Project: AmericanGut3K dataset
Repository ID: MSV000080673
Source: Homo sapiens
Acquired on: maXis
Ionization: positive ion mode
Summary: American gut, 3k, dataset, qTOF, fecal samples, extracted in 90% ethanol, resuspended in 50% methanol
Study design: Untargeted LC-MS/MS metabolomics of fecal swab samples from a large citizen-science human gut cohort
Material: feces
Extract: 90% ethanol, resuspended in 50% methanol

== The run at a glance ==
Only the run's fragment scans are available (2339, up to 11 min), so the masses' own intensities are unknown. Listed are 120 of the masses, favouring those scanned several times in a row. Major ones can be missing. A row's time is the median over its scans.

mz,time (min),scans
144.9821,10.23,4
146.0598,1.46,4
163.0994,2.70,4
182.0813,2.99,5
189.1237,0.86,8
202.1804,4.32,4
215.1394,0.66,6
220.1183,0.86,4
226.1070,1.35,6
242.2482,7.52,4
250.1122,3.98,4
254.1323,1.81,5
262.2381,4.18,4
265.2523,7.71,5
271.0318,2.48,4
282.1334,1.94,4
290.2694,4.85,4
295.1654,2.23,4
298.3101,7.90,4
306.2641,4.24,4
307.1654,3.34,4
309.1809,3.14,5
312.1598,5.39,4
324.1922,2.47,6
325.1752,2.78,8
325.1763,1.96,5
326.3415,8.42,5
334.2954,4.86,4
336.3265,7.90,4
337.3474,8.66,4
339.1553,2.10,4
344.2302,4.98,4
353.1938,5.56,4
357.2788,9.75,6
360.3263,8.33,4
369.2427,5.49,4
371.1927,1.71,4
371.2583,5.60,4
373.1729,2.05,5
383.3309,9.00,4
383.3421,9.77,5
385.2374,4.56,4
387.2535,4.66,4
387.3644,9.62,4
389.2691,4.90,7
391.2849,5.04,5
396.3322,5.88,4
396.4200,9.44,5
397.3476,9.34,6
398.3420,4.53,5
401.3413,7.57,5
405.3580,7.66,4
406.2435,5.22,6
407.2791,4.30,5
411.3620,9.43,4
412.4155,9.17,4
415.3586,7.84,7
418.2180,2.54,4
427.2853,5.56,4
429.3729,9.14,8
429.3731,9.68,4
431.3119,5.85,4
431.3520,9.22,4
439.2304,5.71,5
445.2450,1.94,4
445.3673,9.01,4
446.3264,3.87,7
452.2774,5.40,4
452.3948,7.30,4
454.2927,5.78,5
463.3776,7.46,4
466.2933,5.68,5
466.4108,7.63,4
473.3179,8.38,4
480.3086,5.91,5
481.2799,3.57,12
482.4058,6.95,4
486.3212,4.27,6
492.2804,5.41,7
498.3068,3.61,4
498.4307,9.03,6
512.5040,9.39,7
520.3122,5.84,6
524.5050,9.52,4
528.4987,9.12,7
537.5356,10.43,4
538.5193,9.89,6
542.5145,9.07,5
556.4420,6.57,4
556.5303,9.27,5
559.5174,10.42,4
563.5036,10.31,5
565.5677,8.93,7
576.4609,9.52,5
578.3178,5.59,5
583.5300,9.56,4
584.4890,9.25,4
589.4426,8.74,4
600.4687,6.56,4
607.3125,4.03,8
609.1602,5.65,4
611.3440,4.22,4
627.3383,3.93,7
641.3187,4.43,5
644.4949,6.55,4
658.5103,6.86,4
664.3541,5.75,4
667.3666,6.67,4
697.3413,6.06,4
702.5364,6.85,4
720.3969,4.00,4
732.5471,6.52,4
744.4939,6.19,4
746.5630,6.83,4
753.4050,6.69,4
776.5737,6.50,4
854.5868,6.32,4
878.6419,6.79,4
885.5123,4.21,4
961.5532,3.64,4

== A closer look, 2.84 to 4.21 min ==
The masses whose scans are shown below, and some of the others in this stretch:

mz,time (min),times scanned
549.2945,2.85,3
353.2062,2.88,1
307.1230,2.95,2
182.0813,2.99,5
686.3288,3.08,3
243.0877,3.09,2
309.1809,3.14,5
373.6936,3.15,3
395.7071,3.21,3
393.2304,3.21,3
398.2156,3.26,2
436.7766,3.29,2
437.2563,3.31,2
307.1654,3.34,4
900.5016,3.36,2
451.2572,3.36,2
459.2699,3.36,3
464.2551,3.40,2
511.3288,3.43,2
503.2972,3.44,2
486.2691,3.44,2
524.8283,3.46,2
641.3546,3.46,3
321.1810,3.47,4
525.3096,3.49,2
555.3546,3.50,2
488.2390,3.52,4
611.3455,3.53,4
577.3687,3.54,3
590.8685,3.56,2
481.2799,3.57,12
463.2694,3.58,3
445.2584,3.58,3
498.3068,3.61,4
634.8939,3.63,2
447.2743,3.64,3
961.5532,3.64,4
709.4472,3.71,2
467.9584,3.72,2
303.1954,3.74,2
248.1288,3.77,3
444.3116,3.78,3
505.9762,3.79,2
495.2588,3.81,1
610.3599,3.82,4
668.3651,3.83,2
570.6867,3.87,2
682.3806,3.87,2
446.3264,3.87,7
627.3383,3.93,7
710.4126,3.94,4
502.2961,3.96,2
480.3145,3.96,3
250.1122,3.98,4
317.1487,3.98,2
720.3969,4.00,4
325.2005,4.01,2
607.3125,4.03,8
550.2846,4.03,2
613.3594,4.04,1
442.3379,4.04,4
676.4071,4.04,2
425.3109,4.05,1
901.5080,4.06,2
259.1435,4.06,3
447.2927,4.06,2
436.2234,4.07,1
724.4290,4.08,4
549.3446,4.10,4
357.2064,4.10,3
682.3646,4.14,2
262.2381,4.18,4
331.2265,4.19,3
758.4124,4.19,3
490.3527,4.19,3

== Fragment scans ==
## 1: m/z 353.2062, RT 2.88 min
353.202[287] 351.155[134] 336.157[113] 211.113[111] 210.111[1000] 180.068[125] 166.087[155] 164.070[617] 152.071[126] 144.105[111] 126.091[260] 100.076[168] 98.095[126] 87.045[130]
By mass alone: 166.087 C9H12NO2+, 152.071 C8H10NO2+, 100.076 C5H10NO+.

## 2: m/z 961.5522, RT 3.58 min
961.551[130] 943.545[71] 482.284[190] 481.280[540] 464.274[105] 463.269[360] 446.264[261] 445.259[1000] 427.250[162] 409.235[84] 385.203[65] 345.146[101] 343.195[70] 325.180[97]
Fragments: 481.280 C26H41O8+, 463.269 C26H39O7+, 445.259 C26H37O6+. The ion is C52H81O16+. Confidence 0.93.

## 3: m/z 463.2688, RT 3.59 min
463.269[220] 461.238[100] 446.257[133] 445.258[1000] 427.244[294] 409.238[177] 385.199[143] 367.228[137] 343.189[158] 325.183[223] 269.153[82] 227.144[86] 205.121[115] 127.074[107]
Fragments: 445.258 C26H37O6+, 409.238 C26H33O4+, 367.228 C24H31O3+, 269.153 C18H21O2+. The ion is C26H39O7+. Confidence 0.93.

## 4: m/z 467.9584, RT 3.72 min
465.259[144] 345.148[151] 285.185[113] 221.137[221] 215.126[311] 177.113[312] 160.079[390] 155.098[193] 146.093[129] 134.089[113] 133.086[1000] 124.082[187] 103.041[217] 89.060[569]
By mass alone: 146.093 C5H12N3O2+, 133.086 C6H13O3+, 89.060 C4H9O2+. Commonly read as 133.086 (polyethylene glycol unit), 89.060 (polyethylene glycol unit), though other structures fit.

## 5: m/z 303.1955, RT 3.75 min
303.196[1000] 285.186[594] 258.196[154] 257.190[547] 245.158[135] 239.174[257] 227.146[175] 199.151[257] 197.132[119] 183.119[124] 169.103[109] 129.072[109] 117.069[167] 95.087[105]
Precursor loses H2O to 285.186, CH2O2 to 257.190. The ion is C19H27O3+.

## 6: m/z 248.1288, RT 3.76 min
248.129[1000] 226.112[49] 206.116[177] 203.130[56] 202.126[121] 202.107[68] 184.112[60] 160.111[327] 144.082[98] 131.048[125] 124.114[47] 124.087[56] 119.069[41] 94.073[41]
Precursor loses CH2O2 + H2O to 184.112. The ion is C14H18NO3+. A better scan would help confirm this.

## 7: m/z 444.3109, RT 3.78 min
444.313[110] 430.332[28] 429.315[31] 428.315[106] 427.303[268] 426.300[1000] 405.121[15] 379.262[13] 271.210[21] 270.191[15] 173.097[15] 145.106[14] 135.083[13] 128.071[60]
Fragments: 426.300 C27H40NO3+, 128.071 C6H10NO2+. C27H42NO4+; most likely C27H41NO4 as [M+H]+. No structure assigned. Confidence 0.92.

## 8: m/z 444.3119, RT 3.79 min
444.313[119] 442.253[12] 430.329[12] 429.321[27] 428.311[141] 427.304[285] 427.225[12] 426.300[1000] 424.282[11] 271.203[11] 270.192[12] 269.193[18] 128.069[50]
Best ion formula, uncertain: C27H42NO4+. A better scan would help confirm this. Confidence 0.85.

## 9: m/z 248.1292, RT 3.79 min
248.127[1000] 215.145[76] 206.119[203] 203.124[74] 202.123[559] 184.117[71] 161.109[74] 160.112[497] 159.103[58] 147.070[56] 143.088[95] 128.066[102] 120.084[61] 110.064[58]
Precursor loses C2H2O to 206.119, CH2O2 to 202.123. C14H18NO3+; most likely C14H17NO3 as [M+H]+. No structure assigned. A better scan would help confirm this. Confidence 0.76.

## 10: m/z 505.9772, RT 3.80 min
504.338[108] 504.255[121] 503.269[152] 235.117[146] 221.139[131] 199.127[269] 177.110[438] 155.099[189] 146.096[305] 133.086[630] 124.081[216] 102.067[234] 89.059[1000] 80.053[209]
By mass alone: 133.086 C6H13O3+, 89.059 C4H9O2+. Commonly read as 133.086 (polyethylene glycol unit), 89.059 (polyethylene glycol unit), though other structures fit.

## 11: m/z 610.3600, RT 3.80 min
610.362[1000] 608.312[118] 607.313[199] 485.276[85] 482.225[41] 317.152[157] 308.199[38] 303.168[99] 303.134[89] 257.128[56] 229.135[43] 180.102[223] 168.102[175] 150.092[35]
Best ion formula, uncertain: C33H48N5O6+. Confidence 0.52.
Ranked candidates for C33H44N4O6 [M+NH4]+:
- Urobilinogen, CCC1=C(C)C(Cc2[nH]c(Cc3[nH]c(CC4NC(=O)C(C)=C4CC)c(C)c3CCC(=O)O)c(CCC(=O)O)c2C)NC1=O 0.43
- not listed 0.57

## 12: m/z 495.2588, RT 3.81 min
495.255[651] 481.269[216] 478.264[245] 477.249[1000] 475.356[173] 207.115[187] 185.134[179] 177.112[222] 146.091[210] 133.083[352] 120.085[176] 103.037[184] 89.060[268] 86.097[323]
Precursor loses H2O to 477.249. By mass alone: 89.060 C4H9O2+, 86.097 C5H12N+. Commonly read as 89.060 (polyethylene glycol unit), 86.097 (leucine or isoleucine immonium), though other structures fit.

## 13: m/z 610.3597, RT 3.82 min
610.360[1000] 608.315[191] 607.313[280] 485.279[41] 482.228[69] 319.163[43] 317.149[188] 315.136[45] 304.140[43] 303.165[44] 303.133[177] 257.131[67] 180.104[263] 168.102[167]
The ion is C33H48N5O6+. A better scan would help confirm this.

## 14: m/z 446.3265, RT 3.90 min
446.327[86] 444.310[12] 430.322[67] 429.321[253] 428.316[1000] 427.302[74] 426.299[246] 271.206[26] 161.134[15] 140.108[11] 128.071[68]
Fragments: 428.316 C27H42NO3+, 128.071 C6H10NO2+. The ion is C27H44NO4+. Confidence 1.00. Class: Steroids and steroid derivatives.

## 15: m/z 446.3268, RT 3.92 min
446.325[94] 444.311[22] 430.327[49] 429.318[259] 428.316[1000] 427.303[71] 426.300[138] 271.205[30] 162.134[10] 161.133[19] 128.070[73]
The ion is C27H44NO4+. Confidence 1.00. Class: Steroids and steroid derivatives.

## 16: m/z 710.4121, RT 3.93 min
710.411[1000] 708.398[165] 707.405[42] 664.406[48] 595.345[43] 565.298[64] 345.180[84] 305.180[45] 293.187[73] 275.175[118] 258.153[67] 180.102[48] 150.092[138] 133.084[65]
Precursor loses CH2O2 to 664.406. By mass alone: 150.092 C9H12NO+.

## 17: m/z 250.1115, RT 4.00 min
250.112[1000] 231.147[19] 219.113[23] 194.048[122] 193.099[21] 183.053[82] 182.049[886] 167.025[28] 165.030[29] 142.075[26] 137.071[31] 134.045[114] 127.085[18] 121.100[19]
Precursor loses C5H8 to 182.049. C11H16N5S+; most likely C11H15N5S as [M+H]+. No structure assigned. A better scan would help confirm this. Confidence 0.71.
Ranked candidates for C11H15N5S [M+H]+:
- N-(3-methylbut-2-enyl)-2-methylsulfanyl-7H-purin-6-amine, CSc1nc(NCC=C(C)C)c2[nH]cnc2n1 0.17
- not listed 0.83

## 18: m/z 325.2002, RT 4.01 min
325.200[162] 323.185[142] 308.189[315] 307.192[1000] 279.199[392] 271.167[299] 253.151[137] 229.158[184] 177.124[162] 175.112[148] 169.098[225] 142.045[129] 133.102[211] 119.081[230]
Best ion formula, uncertain: C18H29O5+.

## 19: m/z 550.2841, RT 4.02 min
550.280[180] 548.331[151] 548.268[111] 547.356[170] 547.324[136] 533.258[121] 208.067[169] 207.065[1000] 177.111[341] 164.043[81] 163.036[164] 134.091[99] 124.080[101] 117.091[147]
Precursor loses NH3 to 533.258. Best ion formula, uncertain: C25H44NO12+. A better scan would help confirm this. Confidence 0.80.

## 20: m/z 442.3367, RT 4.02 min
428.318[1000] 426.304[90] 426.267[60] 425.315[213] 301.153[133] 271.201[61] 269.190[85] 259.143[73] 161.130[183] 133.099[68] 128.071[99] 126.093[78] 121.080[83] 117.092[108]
Best ion formula, uncertain: C21H48NO8+. A better scan would help confirm this.

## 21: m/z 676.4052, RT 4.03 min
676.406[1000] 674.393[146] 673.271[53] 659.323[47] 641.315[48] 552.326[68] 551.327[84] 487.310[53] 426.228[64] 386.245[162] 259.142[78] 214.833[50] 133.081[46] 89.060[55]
By mass alone: 89.060 C4H9O2+. Commonly read as 89.060 (polyethylene glycol unit), though other structures fit.

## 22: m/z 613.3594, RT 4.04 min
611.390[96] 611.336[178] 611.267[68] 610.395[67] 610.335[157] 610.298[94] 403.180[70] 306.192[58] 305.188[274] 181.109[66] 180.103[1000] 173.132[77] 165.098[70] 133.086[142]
Best ion formula, uncertain: C33H49N4O7+. Confidence 0.60. Class: Tetrapyrroles and derivatives.

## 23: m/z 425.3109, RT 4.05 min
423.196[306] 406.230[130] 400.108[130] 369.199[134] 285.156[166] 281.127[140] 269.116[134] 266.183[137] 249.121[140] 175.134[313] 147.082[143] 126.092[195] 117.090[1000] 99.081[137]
Assigned ions: 117.090 C6H13O2+, 99.081 C6H11O+. Tentatively PPG (7), CC(O)COC(C)COC(C)COC(C)COC(C)COC(C)COC(C)CO (C21H44O8, [M+H]+).

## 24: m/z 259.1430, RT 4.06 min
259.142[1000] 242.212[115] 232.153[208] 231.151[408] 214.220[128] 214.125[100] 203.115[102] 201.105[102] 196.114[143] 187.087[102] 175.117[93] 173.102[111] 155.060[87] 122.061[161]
Unassigned.

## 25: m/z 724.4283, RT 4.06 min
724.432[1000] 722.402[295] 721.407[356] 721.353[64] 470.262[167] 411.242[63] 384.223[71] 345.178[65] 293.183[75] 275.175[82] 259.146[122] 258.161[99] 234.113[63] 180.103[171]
Unassigned.

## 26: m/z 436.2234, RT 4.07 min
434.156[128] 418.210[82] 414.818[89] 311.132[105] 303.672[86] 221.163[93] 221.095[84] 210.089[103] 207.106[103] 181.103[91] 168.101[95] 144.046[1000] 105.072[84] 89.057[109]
The ion is C25H30N3O4+. A better scan would help confirm this. Much of the strong signal is not assigned to this ion.

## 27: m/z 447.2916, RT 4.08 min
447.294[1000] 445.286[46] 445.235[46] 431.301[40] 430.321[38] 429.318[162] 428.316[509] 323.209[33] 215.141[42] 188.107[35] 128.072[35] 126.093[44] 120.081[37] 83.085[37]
Appears at about the same time as scan 23, and the two masses fit one molecule, C21H44O8, as [M+H]+ there and [M+Na]+ here. So this ion is probably C21H44NaO8+.

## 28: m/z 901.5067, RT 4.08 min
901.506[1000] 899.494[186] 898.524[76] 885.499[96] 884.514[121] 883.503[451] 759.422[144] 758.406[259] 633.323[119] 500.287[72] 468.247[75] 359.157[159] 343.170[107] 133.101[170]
By mass alone: 133.101 C10H13+.

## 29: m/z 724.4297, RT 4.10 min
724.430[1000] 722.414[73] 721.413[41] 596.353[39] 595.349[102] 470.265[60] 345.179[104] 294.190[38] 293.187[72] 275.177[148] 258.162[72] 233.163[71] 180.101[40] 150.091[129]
By mass alone: 150.091 C9H12NO+.

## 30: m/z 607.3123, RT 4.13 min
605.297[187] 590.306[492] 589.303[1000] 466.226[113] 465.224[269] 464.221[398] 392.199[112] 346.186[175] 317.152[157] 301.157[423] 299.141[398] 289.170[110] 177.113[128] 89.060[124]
Precursor loses H2O to 589.303. Best ion formula, uncertain: C33H43N4O7+. Confidence 0.86. Class: Tetrapyrroles and derivatives. A better scan would help confirm this.

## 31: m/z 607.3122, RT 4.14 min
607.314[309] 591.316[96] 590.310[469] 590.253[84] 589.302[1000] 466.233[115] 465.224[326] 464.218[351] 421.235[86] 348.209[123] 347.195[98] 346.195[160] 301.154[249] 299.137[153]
C33H43N4O7+; most likely C33H42N4O7 as [M+H]+. No structure assigned. Confidence 0.93. Class: Tetrapyrroles and derivatives.

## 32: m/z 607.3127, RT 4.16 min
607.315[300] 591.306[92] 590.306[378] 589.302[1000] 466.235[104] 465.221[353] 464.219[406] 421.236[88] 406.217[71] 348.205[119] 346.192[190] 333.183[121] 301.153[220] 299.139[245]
Fragment formulas: 589.302 C33H41N4O6+, 466.235 C26H32N3O5+, 464.219 C26H30N3O5+, 421.236 C22H33N2O6+, 346.192 C22H24N3O+, 299.139 C17H19N2O3+. C33H43N4O7+; most likely C33H42N4O7 as [M+H]+. No structure assigned. Confidence 0.95. Class: Tetrapyrroles and derivatives.

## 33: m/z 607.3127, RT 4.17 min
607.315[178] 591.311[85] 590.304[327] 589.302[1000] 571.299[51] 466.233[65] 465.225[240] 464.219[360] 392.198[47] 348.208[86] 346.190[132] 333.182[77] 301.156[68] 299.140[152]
C33H43N4O7+; most likely C33H42N4O7 as [M+H]+. No structure assigned. Confidence 0.96. Class: Tetrapyrroles and derivatives.

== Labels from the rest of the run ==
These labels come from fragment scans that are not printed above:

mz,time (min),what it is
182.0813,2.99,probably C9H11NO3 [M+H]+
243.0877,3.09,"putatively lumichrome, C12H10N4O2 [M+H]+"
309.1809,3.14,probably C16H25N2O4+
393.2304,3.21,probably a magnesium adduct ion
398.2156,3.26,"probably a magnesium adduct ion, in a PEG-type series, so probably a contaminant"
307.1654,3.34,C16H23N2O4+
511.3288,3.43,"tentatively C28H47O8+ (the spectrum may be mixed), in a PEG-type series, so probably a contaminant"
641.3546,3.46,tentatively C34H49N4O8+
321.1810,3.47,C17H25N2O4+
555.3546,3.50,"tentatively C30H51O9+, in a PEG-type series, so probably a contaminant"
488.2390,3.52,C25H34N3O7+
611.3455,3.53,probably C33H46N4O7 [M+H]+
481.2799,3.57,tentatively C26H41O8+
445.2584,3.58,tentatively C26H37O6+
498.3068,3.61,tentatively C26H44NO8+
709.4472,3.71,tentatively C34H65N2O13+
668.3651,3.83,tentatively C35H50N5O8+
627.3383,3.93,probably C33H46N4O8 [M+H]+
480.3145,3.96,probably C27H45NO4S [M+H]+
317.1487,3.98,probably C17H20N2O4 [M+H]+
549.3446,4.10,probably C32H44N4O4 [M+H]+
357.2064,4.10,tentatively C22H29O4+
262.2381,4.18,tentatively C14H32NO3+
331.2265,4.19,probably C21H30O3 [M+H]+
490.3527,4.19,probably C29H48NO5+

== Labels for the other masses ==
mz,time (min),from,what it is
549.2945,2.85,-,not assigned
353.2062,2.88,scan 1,not assigned
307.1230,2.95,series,"likely an ethoxylated polymer, in a series with steps of C2H4O"
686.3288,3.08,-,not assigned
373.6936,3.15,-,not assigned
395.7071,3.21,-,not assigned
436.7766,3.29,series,"likely an ethoxylated polymer, in a series with steps of C2H4O"
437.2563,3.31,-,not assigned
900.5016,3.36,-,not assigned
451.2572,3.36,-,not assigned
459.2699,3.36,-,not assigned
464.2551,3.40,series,"likely an ethoxylated polymer, in a series with steps of C2H4O"
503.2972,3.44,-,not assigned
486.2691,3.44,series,"likely an ethoxylated polymer, in a series with steps of C2H4O"
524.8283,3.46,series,"likely an ethoxylated polymer, in a series with steps of C2H4O"
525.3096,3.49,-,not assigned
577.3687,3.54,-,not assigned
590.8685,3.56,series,"likely an ethoxylated polymer, in a series with steps of C2H4O"
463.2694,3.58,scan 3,C26H39O7+
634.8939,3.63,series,"likely an ethoxylated polymer, in a series with steps of C2H4O"
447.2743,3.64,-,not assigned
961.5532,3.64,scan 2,C52H81O16+
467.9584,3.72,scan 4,not assigned
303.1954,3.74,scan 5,probably C19H27O3+
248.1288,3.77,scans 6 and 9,probably C14H17NO3 [M+H]+
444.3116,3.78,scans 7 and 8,probably C27H41NO4 [M+H]+
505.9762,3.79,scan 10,not assigned
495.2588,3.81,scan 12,not assigned
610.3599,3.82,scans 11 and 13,tentatively C33H48N5O6+
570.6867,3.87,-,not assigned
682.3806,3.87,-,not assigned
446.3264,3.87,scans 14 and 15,C27H44NO4+
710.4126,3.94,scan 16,not assigned
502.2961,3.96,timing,probably [M+Na]+ of the molecule that gives 480.3145 (C27H45NO4S)
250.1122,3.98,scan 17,probably C11H15N5S [M+H]+
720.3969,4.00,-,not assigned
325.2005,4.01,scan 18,tentatively C18H29O5+
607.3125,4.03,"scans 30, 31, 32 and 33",probably C33H42N4O7 [M+H]+
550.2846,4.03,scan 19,tentatively C25H44NO12+
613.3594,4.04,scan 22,tentatively C33H49N4O7+
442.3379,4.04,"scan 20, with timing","probably [M+NH4]+ of the molecule that gives 425.3109 (tentatively PPG (7)), usually a lab contaminant"
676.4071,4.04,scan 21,not assigned
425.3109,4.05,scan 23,"tentatively PPG (7), C21H44O8 [M+H]+, usually a lab contaminant"
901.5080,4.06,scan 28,not assigned
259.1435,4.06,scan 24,not assigned
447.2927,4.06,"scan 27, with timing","probably [M+Na]+ of the molecule that gives 425.3109 (tentatively PPG (7)), usually a lab contaminant"
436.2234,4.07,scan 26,probably C25H30N3O4+ (the spectrum may be mixed)
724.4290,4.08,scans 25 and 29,not assigned
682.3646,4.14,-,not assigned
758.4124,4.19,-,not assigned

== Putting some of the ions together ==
- At 3.96 min, 2 masses probably come from one molecule, C27H45NO4S: 480.3145 [M+H]+ and 502.2961 [M+Na]+.
- At 4.05 min, 3 masses probably come from one molecule, tentatively PPG (7) (C21H44O8), usually a lab contaminant: 425.3109 [M+H]+, 447.2927 [M+Na]+ and 442.3379 [M+NH4]+.